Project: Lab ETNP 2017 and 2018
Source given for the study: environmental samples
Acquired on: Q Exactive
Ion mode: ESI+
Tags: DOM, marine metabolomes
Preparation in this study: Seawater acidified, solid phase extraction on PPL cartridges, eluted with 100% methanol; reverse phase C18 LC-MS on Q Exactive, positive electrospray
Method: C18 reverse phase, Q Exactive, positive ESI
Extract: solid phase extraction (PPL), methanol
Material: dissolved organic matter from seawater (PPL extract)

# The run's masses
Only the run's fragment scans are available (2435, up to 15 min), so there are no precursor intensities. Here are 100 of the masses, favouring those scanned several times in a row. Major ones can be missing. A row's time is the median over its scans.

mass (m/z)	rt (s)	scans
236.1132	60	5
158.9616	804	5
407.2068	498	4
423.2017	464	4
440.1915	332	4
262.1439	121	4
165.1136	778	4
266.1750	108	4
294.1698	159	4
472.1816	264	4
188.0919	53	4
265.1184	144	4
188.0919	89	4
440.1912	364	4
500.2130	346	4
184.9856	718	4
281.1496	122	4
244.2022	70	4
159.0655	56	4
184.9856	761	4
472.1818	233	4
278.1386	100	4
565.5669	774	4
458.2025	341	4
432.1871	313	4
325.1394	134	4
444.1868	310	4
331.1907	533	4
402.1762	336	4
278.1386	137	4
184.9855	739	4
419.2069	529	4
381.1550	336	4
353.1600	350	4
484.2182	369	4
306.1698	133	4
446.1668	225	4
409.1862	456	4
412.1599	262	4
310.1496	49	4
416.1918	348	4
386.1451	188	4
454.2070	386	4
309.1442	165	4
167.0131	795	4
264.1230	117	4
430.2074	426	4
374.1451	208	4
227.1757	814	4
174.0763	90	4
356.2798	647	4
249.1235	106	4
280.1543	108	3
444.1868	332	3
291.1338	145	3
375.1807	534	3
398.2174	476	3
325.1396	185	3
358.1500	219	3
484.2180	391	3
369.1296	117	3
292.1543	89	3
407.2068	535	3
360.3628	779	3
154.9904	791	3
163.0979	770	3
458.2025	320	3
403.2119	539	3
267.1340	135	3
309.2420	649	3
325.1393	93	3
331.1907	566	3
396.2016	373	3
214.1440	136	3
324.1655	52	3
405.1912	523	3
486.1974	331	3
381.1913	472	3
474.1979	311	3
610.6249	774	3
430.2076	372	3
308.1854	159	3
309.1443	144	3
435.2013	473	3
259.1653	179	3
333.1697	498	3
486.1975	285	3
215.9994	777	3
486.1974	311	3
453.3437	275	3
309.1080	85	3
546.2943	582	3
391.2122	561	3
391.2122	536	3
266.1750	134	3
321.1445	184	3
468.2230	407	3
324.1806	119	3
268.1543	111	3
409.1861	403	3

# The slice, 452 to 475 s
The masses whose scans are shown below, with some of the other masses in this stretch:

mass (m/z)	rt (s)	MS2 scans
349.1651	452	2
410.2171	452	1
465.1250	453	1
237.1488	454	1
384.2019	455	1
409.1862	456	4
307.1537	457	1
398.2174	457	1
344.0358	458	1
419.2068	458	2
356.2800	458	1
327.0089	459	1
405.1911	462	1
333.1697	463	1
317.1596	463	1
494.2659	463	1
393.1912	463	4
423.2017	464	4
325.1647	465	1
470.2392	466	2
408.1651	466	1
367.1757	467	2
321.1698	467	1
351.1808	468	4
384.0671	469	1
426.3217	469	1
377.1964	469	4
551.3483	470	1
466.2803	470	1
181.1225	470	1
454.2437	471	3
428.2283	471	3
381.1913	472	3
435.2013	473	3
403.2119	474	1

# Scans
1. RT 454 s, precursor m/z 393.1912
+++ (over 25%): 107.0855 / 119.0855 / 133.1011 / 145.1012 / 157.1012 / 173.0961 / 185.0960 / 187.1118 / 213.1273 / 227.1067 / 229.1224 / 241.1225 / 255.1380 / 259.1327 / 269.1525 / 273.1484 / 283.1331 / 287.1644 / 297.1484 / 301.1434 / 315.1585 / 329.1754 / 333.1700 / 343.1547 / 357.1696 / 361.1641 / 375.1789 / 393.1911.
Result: Composition C21H29O7+; not identified further.
Peak assignments: m/z 393.1911 C21H29O7+ precursor; m/z 375.1789 C21H27O6+ (loss of H2O); m/z 361.1641 C20H25O6+ (loss of CH4O); m/z 357.1696 C21H25O5+ (loss of 2 H2O); m/z 343.1547 C20H23O5+; m/z 333.1700 C19H25O5+ (loss of C2H4O2); m/z 329.1754 C20H25O4+ (loss of CH2O2 + H2O); m/z 315.1585 C19H23O4+ (loss of C2H6O3); m/z 301.1434 C18H21O4+ (loss of C3H8O3); m/z 297.1484 C19H21O3+; m/z 287.1644 C18H23O3+; m/z 283.1331 C18H19O3+; m/z 273.1484 C17H21O3+; m/z 269.1525 C18H21O2+; m/z 259.1327 C16H19O3+; m/z 255.1380 C17H19O2+; m/z 241.1225 C16H17O2+; m/z 229.1224 C15H17O2+; m/z 227.1067 C15H15O2+; m/z 213.1273 C15H17O+; m/z 187.1118 C13H15O+; m/z 185.0960 C13H13O+; m/z 173.0961 C12H13O+; m/z 157.1012 C12H13+; m/z 145.1012 C11H13+; m/z 133.1011 C10H13+; m/z 119.0855 C9H11+; m/z 107.0855 C8H11+

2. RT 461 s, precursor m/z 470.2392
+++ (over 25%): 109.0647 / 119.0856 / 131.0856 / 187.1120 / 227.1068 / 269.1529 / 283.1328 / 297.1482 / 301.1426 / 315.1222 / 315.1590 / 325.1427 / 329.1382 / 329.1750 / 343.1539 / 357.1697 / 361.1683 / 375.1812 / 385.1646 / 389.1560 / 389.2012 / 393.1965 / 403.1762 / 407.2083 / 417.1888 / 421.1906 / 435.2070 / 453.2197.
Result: Ion C23H36NO9+, likely [M+NH4]+ of C23H32O9; structure open.
Peak assignments: m/z 417.1888 C23H29O7+ (loss of 2 H2O + NH3); m/z 407.2083 C22H31O7+ (loss of CH5NO2); m/z 403.1762 C22H27O7+; m/z 385.1646 C22H25O6+; m/z 375.1812 C21H27O6+; m/z 357.1697 C21H25O5+; m/z 343.1539 C20H23O5+; m/z 329.1750 C20H25O4+; m/z 325.1427 C20H21O4+; m/z 227.1068 C15H15O2+; m/z 187.1120 C13H15O+; m/z 131.0856 C10H11+; m/z 119.0856 C9H11+; m/z 109.0647 C7H9O+

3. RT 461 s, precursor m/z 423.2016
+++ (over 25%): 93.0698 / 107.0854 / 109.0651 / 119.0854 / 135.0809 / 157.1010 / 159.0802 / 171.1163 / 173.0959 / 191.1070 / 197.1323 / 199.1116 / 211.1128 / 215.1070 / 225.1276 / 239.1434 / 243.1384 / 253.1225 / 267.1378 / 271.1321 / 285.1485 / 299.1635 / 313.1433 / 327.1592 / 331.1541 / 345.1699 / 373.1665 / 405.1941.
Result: Ion C22H31O8+, likely [M+H]+ of C22H30O8; structure open.
Peak assignments: m/z 373.1665 C21H25O6+; m/z 345.1699 C20H25O5+ (loss of C2H6O3); m/z 331.1541 C19H23O5+ (loss of C3H8O3); m/z 327.1592 C20H23O4+; m/z 313.1433 C19H21O4+; m/z 299.1635 C19H23O3+; m/z 285.1485 C18H21O3+; m/z 271.1321 C17H19O3+; m/z 243.1384 C16H19O2+; m/z 239.1434 C17H19O+; m/z 225.1276 C16H17O+; m/z 215.1070 C14H15O2+; m/z 211.1128 C15H15O+; m/z 199.1116 C14H15O+; m/z 197.1323 C15H17+; m/z 191.1070 C12H15O2+; m/z 173.0959 C12H13O+; m/z 171.1163 C13H15+; m/z 159.0802 C11H11O+; m/z 157.1010 C12H13+; m/z 135.0809 C9H11O+; m/z 119.0854 C9H11+; m/z 109.0651 C7H9O+; m/z 107.0854 C8H11+; m/z 93.0698 C7H9+

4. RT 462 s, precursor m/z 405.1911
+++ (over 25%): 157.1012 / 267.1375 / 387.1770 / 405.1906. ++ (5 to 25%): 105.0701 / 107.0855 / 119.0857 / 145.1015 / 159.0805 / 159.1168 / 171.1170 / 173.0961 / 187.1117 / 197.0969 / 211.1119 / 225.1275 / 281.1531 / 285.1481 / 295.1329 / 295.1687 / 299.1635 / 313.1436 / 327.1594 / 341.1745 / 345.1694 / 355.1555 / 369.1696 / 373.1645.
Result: Comes out with scan 3, and the two masses fit one molecule, C22H30O8, as [M+H]+ there and [M+H-H2O]+ here. The ion is then C22H29O7+.
Peak assignments: m/z 405.1906 C22H29O7+ precursor; m/z 373.1645 C21H25O6+ (loss of CH4O); m/z 369.1696 C22H25O5+ (loss of 2 H2O); m/z 355.1555 C21H23O5+; m/z 345.1694 C20H25O5+ (loss of C2H4O2); m/z 341.1745 C21H25O4+ (loss of CH2O2 + H2O); m/z 327.1594 C20H23O4+ (loss of C2H6O3); m/z 313.1436 C19H21O4+ (loss of C3H8O3); m/z 299.1635 C19H23O3+; m/z 295.1687 C20H23O2+; m/z 295.1329 C19H19O3+; m/z 285.1481 C18H21O3+; m/z 281.1531 C19H21O2+; m/z 267.1375 C18H19O2+; m/z 225.1275 C16H17O+; m/z 211.1119 C15H15O+; m/z 197.0969 C14H13O+; m/z 187.1117 C13H15O+; m/z 173.0961 C12H13O+; m/z 171.1170 C13H15+; m/z 159.1168 C12H15+; m/z 159.0805 C11H11O+; m/z 157.1012 C12H13+; m/z 145.1015 C11H13+; m/z 119.0857 C9H11+; m/z 107.0855 C8H11+; m/z 105.0701 C8H9+

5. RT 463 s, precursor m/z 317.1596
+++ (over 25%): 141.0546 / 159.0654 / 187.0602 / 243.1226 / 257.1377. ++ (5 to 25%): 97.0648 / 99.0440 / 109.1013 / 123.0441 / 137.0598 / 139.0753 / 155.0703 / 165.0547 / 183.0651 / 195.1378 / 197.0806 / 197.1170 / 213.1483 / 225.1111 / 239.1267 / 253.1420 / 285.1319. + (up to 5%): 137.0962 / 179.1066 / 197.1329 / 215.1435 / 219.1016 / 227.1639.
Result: Ion C15H25O7+, likely [M+H]+ of C15H24O7; structure open.
Peak assignments: m/z 285.1319 C14H21O6+ (loss of CH4O); m/z 257.1377 C13H21O5+ (loss of C2H4O2); m/z 243.1226 C12H19O5+ (loss of C3H6O2); m/z 239.1267 C13H19O4+ (loss of C2H6O3); m/z 227.1639 C13H23O3+ (loss of C2H2O4); m/z 225.1111 C12H17O4+ (loss of C3H8O3); m/z 213.1483 C12H21O3+; m/z 197.1170 C11H17O3+; m/z 197.0806 C10H13O4+; m/z 195.1378 C12H19O2+; m/z 187.0602 C8H11O5+; m/z 183.0651 C9H11O4+; m/z 165.0547 C9H9O3+; m/z 159.0654 C7H11O4+; m/z 155.0703 C8H11O3+; m/z 141.0546 C7H9O3+; m/z 139.0753 C8H11O2+; m/z 137.0962 C9H13O+; m/z 137.0598 C8H9O2+; m/z 123.0441 C7H7O2+; m/z 109.1013 C8H13+; m/z 99.0440 C5H7O2+; m/z 97.0648 C6H9O+

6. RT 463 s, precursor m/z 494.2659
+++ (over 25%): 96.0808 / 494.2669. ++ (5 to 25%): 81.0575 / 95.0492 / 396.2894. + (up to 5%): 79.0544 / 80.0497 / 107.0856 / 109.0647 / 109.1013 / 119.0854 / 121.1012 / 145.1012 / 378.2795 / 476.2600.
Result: Candidate ion formulas, none certain: C28H36N3O5+, score 0.17. Mass differences fit H3PO4 to 396.2894. By mass alone: 96.0808 C6H10N+, 95.0492 C6H7O+.

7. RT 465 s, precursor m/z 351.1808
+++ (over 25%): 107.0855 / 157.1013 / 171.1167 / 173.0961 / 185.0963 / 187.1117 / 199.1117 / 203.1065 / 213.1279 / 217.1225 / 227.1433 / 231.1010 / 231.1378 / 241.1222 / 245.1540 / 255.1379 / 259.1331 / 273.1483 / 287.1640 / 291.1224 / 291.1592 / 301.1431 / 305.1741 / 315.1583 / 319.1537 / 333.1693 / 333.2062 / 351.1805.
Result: Ion C19H27O6+, likely [M+H]+ of C19H26O6; structure open.
Peak assignments: m/z 351.1805 C19H27O6+ precursor; m/z 333.1693 C19H25O5+ (loss of H2O); m/z 319.1537 C18H23O5+ (loss of CH4O); m/z 315.1583 C19H23O4+ (loss of 2 H2O); m/z 305.1741 C18H25O4+ (loss of CH2O2); m/z 301.1431 C18H21O4+; m/z 291.1592 C17H23O4+ (loss of C2H4O2); m/z 291.1224 C16H19O5+ (loss of C3H8O); m/z 287.1640 C18H23O3+ (loss of CH2O2 + H2O); m/z 273.1483 C17H21O3+ (loss of C2H6O3); m/z 259.1331 C16H19O3+ (loss of C3H8O3); m/z 255.1379 C17H19O2+; m/z 245.1540 C16H21O2+; m/z 241.1222 C16H17O2+; m/z 231.1378 C15H19O2+; m/z 231.1010 C14H15O3+; m/z 227.1433 C16H19O+; m/z 217.1225 C14H17O2+; m/z 213.1279 C15H17O+; m/z 203.1065 C13H15O2+; m/z 199.1117 C14H15O+; m/z 187.1117 C13H15O+; m/z 185.0963 C13H13O+; m/z 173.0961 C12H13O+; m/z 171.1167 C13H15+; m/z 157.1013 C12H13+; m/z 107.0855 C8H11+

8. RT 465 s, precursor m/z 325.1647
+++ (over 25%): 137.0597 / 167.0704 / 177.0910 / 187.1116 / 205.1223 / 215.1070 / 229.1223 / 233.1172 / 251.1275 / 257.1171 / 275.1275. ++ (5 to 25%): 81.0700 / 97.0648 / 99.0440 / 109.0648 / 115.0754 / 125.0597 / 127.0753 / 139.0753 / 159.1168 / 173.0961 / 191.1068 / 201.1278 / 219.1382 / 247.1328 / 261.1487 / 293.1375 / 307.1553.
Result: Ion C17H25O6+, likely [M+H]+ of C17H24O6; structure open.
Peak assignments: m/z 307.1553 C17H23O5+ (loss of H2O); m/z 293.1375 C16H21O5+ (loss of CH4O); m/z 275.1275 C16H19O4+; m/z 261.1487 C16H21O3+ (loss of CH2O2 + H2O); m/z 257.1171 C16H17O3+; m/z 251.1275 C14H19O4+ (loss of C3H6O2); m/z 247.1328 C15H19O3+ (loss of C2H6O3); m/z 233.1172 C14H17O3+ (loss of C3H8O3); m/z 229.1223 C15H17O2+; m/z 219.1382 C14H19O2+; m/z 215.1070 C14H15O2+; m/z 205.1223 C13H17O2+; m/z 201.1278 C14H17O+; m/z 191.1068 C12H15O2+; m/z 187.1116 C13H15O+; m/z 177.0910 C11H13O2+; m/z 173.0961 C12H13O+; m/z 167.0704 C9H11O3+; m/z 159.1168 C12H15+; m/z 139.0753 C8H11O2+; m/z 137.0597 C8H9O2+; m/z 127.0753 C7H11O2+; m/z 125.0597 C7H9O2+; m/z 115.0754 C6H11O2+; m/z 109.0648 C7H9O+; m/z 99.0440 C5H7O2+; m/z 97.0648 C6H9O+; m/z 81.0700 C6H9+

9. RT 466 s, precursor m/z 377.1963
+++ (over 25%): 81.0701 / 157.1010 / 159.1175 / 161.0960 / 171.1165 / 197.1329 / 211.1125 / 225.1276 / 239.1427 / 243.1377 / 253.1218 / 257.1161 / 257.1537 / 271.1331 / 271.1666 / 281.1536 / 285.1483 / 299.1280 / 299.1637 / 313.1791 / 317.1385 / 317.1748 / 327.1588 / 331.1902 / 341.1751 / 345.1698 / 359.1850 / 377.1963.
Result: Composition C21H29O6+; not identified further.
Peak assignments: m/z 377.1963 C21H29O6+ precursor; m/z 359.1850 C21H27O5+ (loss of H2O); m/z 345.1698 C20H25O5+ (loss of CH4O); m/z 341.1751 C21H25O4+ (loss of 2 H2O); m/z 331.1902 C20H27O4+ (loss of CH2O2); m/z 327.1588 C20H23O4+; m/z 317.1748 C19H25O4+ (loss of C2H4O2); m/z 317.1385 C18H21O5+ (loss of C3H8O); m/z 313.1791 C20H25O3+ (loss of CH2O2 + H2O); m/z 299.1637 C19H23O3+ (loss of C2H6O3); m/z 299.1280 C18H19O4+; m/z 285.1483 C18H21O3+ (loss of C3H8O3); m/z 281.1536 C19H21O2+; m/z 271.1331 C17H19O3+; m/z 257.1537 C17H21O2+; m/z 257.1161 C16H17O3+; m/z 243.1377 C16H19O2+; m/z 239.1427 C17H19O+; m/z 225.1276 C16H17O+; m/z 211.1125 C15H15O+; m/z 197.1329 C15H17+; m/z 171.1165 C13H15+; m/z 161.0960 C11H13O+; m/z 159.1175 C12H15+; m/z 157.1010 C12H13+; m/z 81.0701 C6H9+

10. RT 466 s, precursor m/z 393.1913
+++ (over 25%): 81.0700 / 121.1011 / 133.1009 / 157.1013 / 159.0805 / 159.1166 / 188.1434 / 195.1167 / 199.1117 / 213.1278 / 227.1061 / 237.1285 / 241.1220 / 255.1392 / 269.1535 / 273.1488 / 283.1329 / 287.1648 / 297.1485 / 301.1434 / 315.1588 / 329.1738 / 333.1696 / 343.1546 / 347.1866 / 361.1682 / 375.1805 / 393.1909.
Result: Composition C21H29O7+; not identified further.
Peak assignments: m/z 393.1909 C21H29O7+ precursor; m/z 375.1805 C21H27O6+ (loss of H2O); m/z 347.1866 C20H27O5+ (loss of CH2O2); m/z 343.1546 C20H23O5+; m/z 333.1696 C19H25O5+ (loss of C2H4O2); m/z 329.1738 C20H25O4+ (loss of CH2O2 + H2O); m/z 315.1588 C19H23O4+ (loss of C2H6O3); m/z 301.1434 C18H21O4+ (loss of C3H8O3); m/z 297.1485 C19H21O3+; m/z 287.1648 C18H23O3+; m/z 283.1329 C18H19O3+; m/z 273.1488 C17H21O3+; m/z 269.1535 C18H21O2+; m/z 255.1392 C17H19O2+; m/z 241.1220 C16H17O2+; m/z 227.1061 C15H15O2+; m/z 213.1278 C15H17O+; m/z 199.1117 C14H15O+; m/z 195.1167 C15H15+; m/z 159.1166 C12H15+; m/z 159.0805 C11H11O+; m/z 157.1013 C12H13+; m/z 133.1009 C10H13+; m/z 121.1011 C9H13+; m/z 81.0700 C6H9+

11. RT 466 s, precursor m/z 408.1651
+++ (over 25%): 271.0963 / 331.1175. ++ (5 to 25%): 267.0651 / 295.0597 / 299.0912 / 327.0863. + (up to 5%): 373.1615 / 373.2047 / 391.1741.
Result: Ion C20H26NO8+, likely [M+NH4]+ of C20H22O8; structure open.
Peak assignments: m/z 331.1175 C18H19O6+ (loss of C2H7NO2); m/z 327.0863 C18H15O6+; m/z 299.0912 C17H15O5+; m/z 295.0597 C17H11O5+; m/z 271.0963 C16H15O4+

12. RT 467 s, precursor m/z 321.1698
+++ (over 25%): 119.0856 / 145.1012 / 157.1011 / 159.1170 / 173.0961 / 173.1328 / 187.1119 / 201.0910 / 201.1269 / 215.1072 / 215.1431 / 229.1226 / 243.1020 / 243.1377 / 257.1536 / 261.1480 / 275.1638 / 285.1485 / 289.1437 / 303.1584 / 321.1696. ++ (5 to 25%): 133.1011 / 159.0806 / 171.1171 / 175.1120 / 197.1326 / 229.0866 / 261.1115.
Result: Composition C18H25O5+; not identified further.
Peak assignments: m/z 321.1696 C18H25O5+ precursor; m/z 303.1584 C18H23O4+ (loss of H2O); m/z 289.1437 C17H21O4+ (loss of CH4O); m/z 285.1485 C18H21O3+ (loss of 2 H2O); m/z 275.1638 C17H23O3+ (loss of CH2O2); m/z 261.1480 C16H21O3+ (loss of C2H4O2); m/z 261.1115 C15H17O4+ (loss of C3H8O); m/z 257.1536 C17H21O2+ (loss of CH2O2 + H2O); m/z 243.1377 C16H19O2+ (loss of C2H6O3); m/z 243.1020 C15H15O3+; m/z 229.1226 C15H17O2+ (loss of C3H8O3); m/z 215.1431 C15H19O+; m/z 215.1072 C14H15O2+; m/z 201.1269 C14H17O+; m/z 201.0910 C13H13O2+; m/z 197.1326 C15H17+; m/z 187.1119 C13H15O+; m/z 175.1120 C12H15O+; m/z 173.1328 C13H17+; m/z 173.0961 C12H13O+; m/z 171.1171 C13H15+; m/z 159.1170 C12H15+; m/z 159.0806 C11H11O+; m/z 157.1011 C12H13+; m/z 145.1012 C11H13+; m/z 133.1011 C10H13+; m/z 119.0856 C9H11+

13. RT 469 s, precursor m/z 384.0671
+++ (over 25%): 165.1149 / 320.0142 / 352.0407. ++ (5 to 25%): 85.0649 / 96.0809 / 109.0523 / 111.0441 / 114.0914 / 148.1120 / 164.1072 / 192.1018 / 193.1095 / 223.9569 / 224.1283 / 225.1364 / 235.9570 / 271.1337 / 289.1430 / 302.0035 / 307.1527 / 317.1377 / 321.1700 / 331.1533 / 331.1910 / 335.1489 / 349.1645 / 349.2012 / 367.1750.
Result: Mass differences fit CH4O to 352.0407. By mass alone: 164.1072 C10H14NO+, 148.1120 C10H14N+, 114.0914 C6H12NO+, 111.0441 C6H7O2+, 96.0809 C6H10N+, 85.0649 C5H9O+.

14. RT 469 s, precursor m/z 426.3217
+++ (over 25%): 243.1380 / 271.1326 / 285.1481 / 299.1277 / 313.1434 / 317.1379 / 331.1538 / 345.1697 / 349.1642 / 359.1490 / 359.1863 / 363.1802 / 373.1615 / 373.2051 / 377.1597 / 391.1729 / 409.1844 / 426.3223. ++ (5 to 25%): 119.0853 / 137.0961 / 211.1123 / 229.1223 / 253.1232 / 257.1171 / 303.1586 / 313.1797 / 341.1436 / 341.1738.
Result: Composition C24H44NO5+; not identified further. A better scan would help confirm this. Some main peaks are unassigned, so the spectrum may be mixed.

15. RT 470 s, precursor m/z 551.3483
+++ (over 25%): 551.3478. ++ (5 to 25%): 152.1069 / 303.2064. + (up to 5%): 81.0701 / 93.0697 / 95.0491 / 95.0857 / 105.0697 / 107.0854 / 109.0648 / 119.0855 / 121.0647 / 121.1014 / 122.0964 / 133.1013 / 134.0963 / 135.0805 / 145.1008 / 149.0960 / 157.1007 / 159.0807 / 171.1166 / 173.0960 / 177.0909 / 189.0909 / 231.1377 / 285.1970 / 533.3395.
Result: Ion C33H47N2O5+, likely [M+H]+ of C33H46N2O5; structure open.
Peak assignments: m/z 551.3478 C33H47N2O5+ precursor; m/z 533.3395 C33H45N2O4+ (loss of H2O); m/z 303.2064 C18H27N2O2+; m/z 285.1970 C18H25N2O+; m/z 231.1377 C15H19O2+; m/z 189.0909 C12H13O2+; m/z 177.0909 C11H13O2+; m/z 173.0960 C12H13O+; m/z 171.1166 C13H15+; m/z 159.0807 C11H11O+; m/z 157.1007 C12H13+; m/z 152.1069 C9H14NO+; m/z 149.0960 C10H13O+; m/z 145.1008 C11H13+; m/z 135.0805 C9H11O+; m/z 134.0963 C9H12N+; m/z 133.1013 C10H13+; m/z 122.0964 C8H12N+; m/z 121.1014 C9H13+; m/z 121.0647 C8H9O+; m/z 119.0855 C9H11+; m/z 109.0648 C7H9O+; m/z 107.0854 C8H11+; m/z 105.0697 C8H9+; m/z 95.0857 C7H11+; m/z 95.0491 C6H7O+; m/z 93.0697 C7H9+; m/z 81.0701 C6H9+

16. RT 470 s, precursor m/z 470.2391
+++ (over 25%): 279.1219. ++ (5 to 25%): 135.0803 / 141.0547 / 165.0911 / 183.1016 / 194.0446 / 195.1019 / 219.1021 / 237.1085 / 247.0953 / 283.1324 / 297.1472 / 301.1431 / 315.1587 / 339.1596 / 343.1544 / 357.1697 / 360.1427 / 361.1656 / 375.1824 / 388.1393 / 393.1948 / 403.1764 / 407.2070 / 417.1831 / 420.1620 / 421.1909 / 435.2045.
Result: Ion C23H36NO9+, likely [M+NH4]+ of C23H32O9; structure open.
Peak assignments: m/z 407.2070 C22H31O7+ (loss of CH5NO2); m/z 403.1764 C22H27O7+; m/z 361.1656 C20H25O6+; m/z 360.1427 C16H24O9+•; m/z 357.1697 C21H25O5+; m/z 343.1544 C20H23O5+; m/z 339.1596 C21H23O4+; m/z 279.1219 C15H19O5+; m/z 247.0953 C14H15O4+; m/z 219.1021 C13H15O3+; m/z 195.1019 C11H15O3+; m/z 194.0446 C9H8NO4+; m/z 183.1016 C10H15O3+; m/z 165.0911 C10H13O2+; m/z 141.0547 C7H9O3+; m/z 135.0803 C9H11O+

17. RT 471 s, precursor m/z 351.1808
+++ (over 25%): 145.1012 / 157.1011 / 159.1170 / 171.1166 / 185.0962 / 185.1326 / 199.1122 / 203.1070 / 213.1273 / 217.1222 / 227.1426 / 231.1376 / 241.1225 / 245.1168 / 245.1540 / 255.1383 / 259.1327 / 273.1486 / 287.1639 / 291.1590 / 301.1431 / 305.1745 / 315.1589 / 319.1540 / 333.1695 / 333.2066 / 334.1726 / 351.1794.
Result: Composition C19H27O6+; not identified further.
Peak assignments: m/z 351.1794 C19H27O6+ precursor; m/z 333.1695 C19H25O5+ (loss of H2O); m/z 319.1540 C18H23O5+ (loss of CH4O); m/z 315.1589 C19H23O4+ (loss of 2 H2O); m/z 305.1745 C18H25O4+ (loss of CH2O2); m/z 301.1431 C18H21O4+; m/z 291.1590 C17H23O4+ (loss of C2H4O2); m/z 287.1639 C18H23O3+ (loss of CH2O2 + H2O); m/z 273.1486 C17H21O3+ (loss of C2H6O3); m/z 259.1327 C16H19O3+ (loss of C3H8O3); m/z 255.1383 C17H19O2+; m/z 245.1540 C16H21O2+; m/z 245.1168 C15H17O3+; m/z 241.1225 C16H17O2+; m/z 231.1376 C15H19O2+; m/z 227.1426 C16H19O+; m/z 217.1222 C14H17O2+; m/z 213.1273 C15H17O+; m/z 203.1070 C13H15O2+; m/z 199.1122 C14H15O+; m/z 185.1326 C14H17+; m/z 185.0962 C13H13O+; m/z 171.1166 C13H15+; m/z 159.1170 C12H15+; m/z 157.1011 C12H13+; m/z 145.1012 C11H13+

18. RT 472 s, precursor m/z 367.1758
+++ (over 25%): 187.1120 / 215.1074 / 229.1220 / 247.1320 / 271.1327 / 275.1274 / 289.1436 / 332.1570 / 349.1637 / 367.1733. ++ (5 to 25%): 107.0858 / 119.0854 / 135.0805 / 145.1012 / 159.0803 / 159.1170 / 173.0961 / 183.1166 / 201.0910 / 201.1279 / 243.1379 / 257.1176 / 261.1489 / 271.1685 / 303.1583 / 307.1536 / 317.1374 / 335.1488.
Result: Ion C19H27O7+, likely [M+H]+ of C19H26O7; structure open.
Peak assignments: m/z 367.1733 C19H27O7+ precursor; m/z 349.1637 C19H25O6+ (loss of H2O); m/z 335.1488 C18H23O6+ (loss of CH4O); m/z 317.1374 C18H21O5+; m/z 307.1536 C17H23O5+ (loss of C2H4O2); m/z 303.1583 C18H23O4+ (loss of CH2O2 + H2O); m/z 289.1436 C17H21O4+ (loss of C2H6O3); m/z 275.1274 C16H19O4+ (loss of C3H8O3); m/z 271.1685 C18H23O2+ (loss of CH4O5); m/z 271.1327 C17H19O3+; m/z 261.1489 C16H21O3+; m/z 257.1176 C16H17O3+; m/z 247.1320 C15H19O3+; m/z 243.1379 C16H19O2+; m/z 229.1220 C15H17O2+; m/z 215.1074 C14H15O2+; m/z 201.1279 C14H17O+; m/z 201.0910 C13H13O2+; m/z 187.1120 C13H15O+; m/z 183.1166 C14H15+; m/z 173.0961 C12H13O+; m/z 159.1170 C12H15+; m/z 159.0803 C11H11O+; m/z 145.1012 C11H13+; m/z 135.0805 C9H11O+; m/z 119.0854 C9H11+; m/z 107.0858 C8H11+

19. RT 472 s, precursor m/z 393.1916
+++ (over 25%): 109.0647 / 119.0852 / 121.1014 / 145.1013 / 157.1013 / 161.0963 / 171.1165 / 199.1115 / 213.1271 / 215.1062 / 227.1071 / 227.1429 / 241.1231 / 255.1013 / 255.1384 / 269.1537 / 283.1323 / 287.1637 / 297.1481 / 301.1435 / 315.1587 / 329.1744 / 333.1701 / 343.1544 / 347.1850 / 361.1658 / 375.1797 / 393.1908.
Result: Ion C21H29O7+, likely [M+H]+ of C21H28O7; structure open.
Peak assignments: m/z 393.1908 C21H29O7+ precursor; m/z 375.1797 C21H27O6+ (loss of H2O); m/z 361.1658 C20H25O6+ (loss of CH4O); m/z 347.1850 C20H27O5+ (loss of CH2O2); m/z 343.1544 C20H23O5+; m/z 333.1701 C19H25O5+ (loss of C2H4O2); m/z 329.1744 C20H25O4+ (loss of CH2O2 + H2O); m/z 315.1587 C19H23O4+ (loss of C2H6O3); m/z 301.1435 C18H21O4+ (loss of C3H8O3); m/z 297.1481 C19H21O3+; m/z 287.1637 C18H23O3+; m/z 283.1323 C18H19O3+; m/z 269.1537 C18H21O2+; m/z 255.1384 C17H19O2+; m/z 241.1231 C16H17O2+; m/z 227.1429 C16H19O+; m/z 227.1071 C15H15O2+; m/z 215.1062 C14H15O2+; m/z 213.1271 C15H17O+; m/z 199.1115 C14H15O+; m/z 171.1165 C13H15+; m/z 161.0963 C11H13O+; m/z 157.1013 C12H13+; m/z 145.1013 C11H13+; m/z 121.1014 C9H13+; m/z 119.0852 C9H11+; m/z 109.0647 C7H9O+

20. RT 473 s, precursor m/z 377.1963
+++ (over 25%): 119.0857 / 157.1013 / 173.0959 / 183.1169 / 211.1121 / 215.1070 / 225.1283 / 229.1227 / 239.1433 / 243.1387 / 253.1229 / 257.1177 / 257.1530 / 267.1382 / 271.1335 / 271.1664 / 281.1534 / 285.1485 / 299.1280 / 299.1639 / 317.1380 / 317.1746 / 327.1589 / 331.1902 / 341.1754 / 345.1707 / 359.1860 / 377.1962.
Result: Composition C21H29O6+; not identified further.
Peak assignments: m/z 377.1962 C21H29O6+ precursor; m/z 359.1860 C21H27O5+ (loss of H2O); m/z 345.1707 C20H25O5+ (loss of CH4O); m/z 341.1754 C21H25O4+ (loss of 2 H2O); m/z 331.1902 C20H27O4+ (loss of CH2O2); m/z 327.1589 C20H23O4+; m/z 317.1746 C19H25O4+ (loss of C2H4O2); m/z 317.1380 C18H21O5+ (loss of C3H8O); m/z 299.1639 C19H23O3+ (loss of C2H6O3); m/z 299.1280 C18H19O4+; m/z 285.1485 C18H21O3+ (loss of C3H8O3); m/z 281.1534 C19H21O2+; m/z 271.1335 C17H19O3+; m/z 267.1382 C18H19O2+; m/z 257.1530 C17H21O2+; m/z 257.1177 C16H17O3+; m/z 243.1387 C16H19O2+; m/z 239.1433 C17H19O+; m/z 229.1227 C15H17O2+; m/z 225.1283 C16H17O+; m/z 215.1070 C14H15O2+; m/z 211.1121 C15H15O+; m/z 183.1169 C14H15+; m/z 173.0959 C12H13O+; m/z 157.1013 C12H13+; m/z 119.0857 C9H11+

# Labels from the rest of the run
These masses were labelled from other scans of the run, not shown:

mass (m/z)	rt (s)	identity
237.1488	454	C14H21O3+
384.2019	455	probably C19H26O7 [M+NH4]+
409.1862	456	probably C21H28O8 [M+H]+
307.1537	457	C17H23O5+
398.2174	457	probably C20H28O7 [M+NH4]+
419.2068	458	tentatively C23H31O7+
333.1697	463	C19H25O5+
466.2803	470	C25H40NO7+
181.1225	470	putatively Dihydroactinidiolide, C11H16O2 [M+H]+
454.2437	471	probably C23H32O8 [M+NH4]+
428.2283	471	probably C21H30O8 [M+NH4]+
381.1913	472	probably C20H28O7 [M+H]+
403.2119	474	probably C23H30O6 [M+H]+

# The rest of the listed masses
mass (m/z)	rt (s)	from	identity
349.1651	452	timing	probably [M+H-H2O]+ of the molecule that gives 384.2019 (C19H26O7)
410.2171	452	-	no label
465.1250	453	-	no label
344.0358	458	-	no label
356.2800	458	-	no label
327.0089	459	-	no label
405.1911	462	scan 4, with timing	probably [M+H-H2O]+ of the molecule that gives 423.2017 (C22H30O8)
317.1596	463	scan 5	probably C15H24O7 [M+H]+
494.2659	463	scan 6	no label
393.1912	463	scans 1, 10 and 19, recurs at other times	probably C21H28O7 [M+H]+ (perhaps background, or a peak's tail)
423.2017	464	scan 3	probably C22H30O8 [M+H]+
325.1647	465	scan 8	probably C17H24O6 [M+H]+
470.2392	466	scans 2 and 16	probably C23H32O9 [M+NH4]+
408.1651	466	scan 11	probably C20H22O8 [M+NH4]+
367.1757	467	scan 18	probably C19H26O7 [M+H]+
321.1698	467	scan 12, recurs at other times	C18H25O5+ (perhaps background, or a peak's tail)
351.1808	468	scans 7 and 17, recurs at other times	probably C19H26O6 [M+H]+ (perhaps background, or a peak's tail)
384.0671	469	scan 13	no label
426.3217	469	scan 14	probably C24H44NO5+ (the spectrum may be mixed)
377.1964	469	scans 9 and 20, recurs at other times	C21H29O6+ (perhaps background, or a peak's tail)
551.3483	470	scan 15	probably C33H46N2O5 [M+H]+
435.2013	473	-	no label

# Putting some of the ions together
- At 455 s, 2 masses probably come from one molecule, C19H26O7: 384.2019 [M+NH4]+ and 349.1651 [M+H-H2O]+.
- At 464 s, 2 masses probably come from one molecule, C22H30O8: 423.2017 [M+H]+ and 405.1911 [M+H-H2O]+.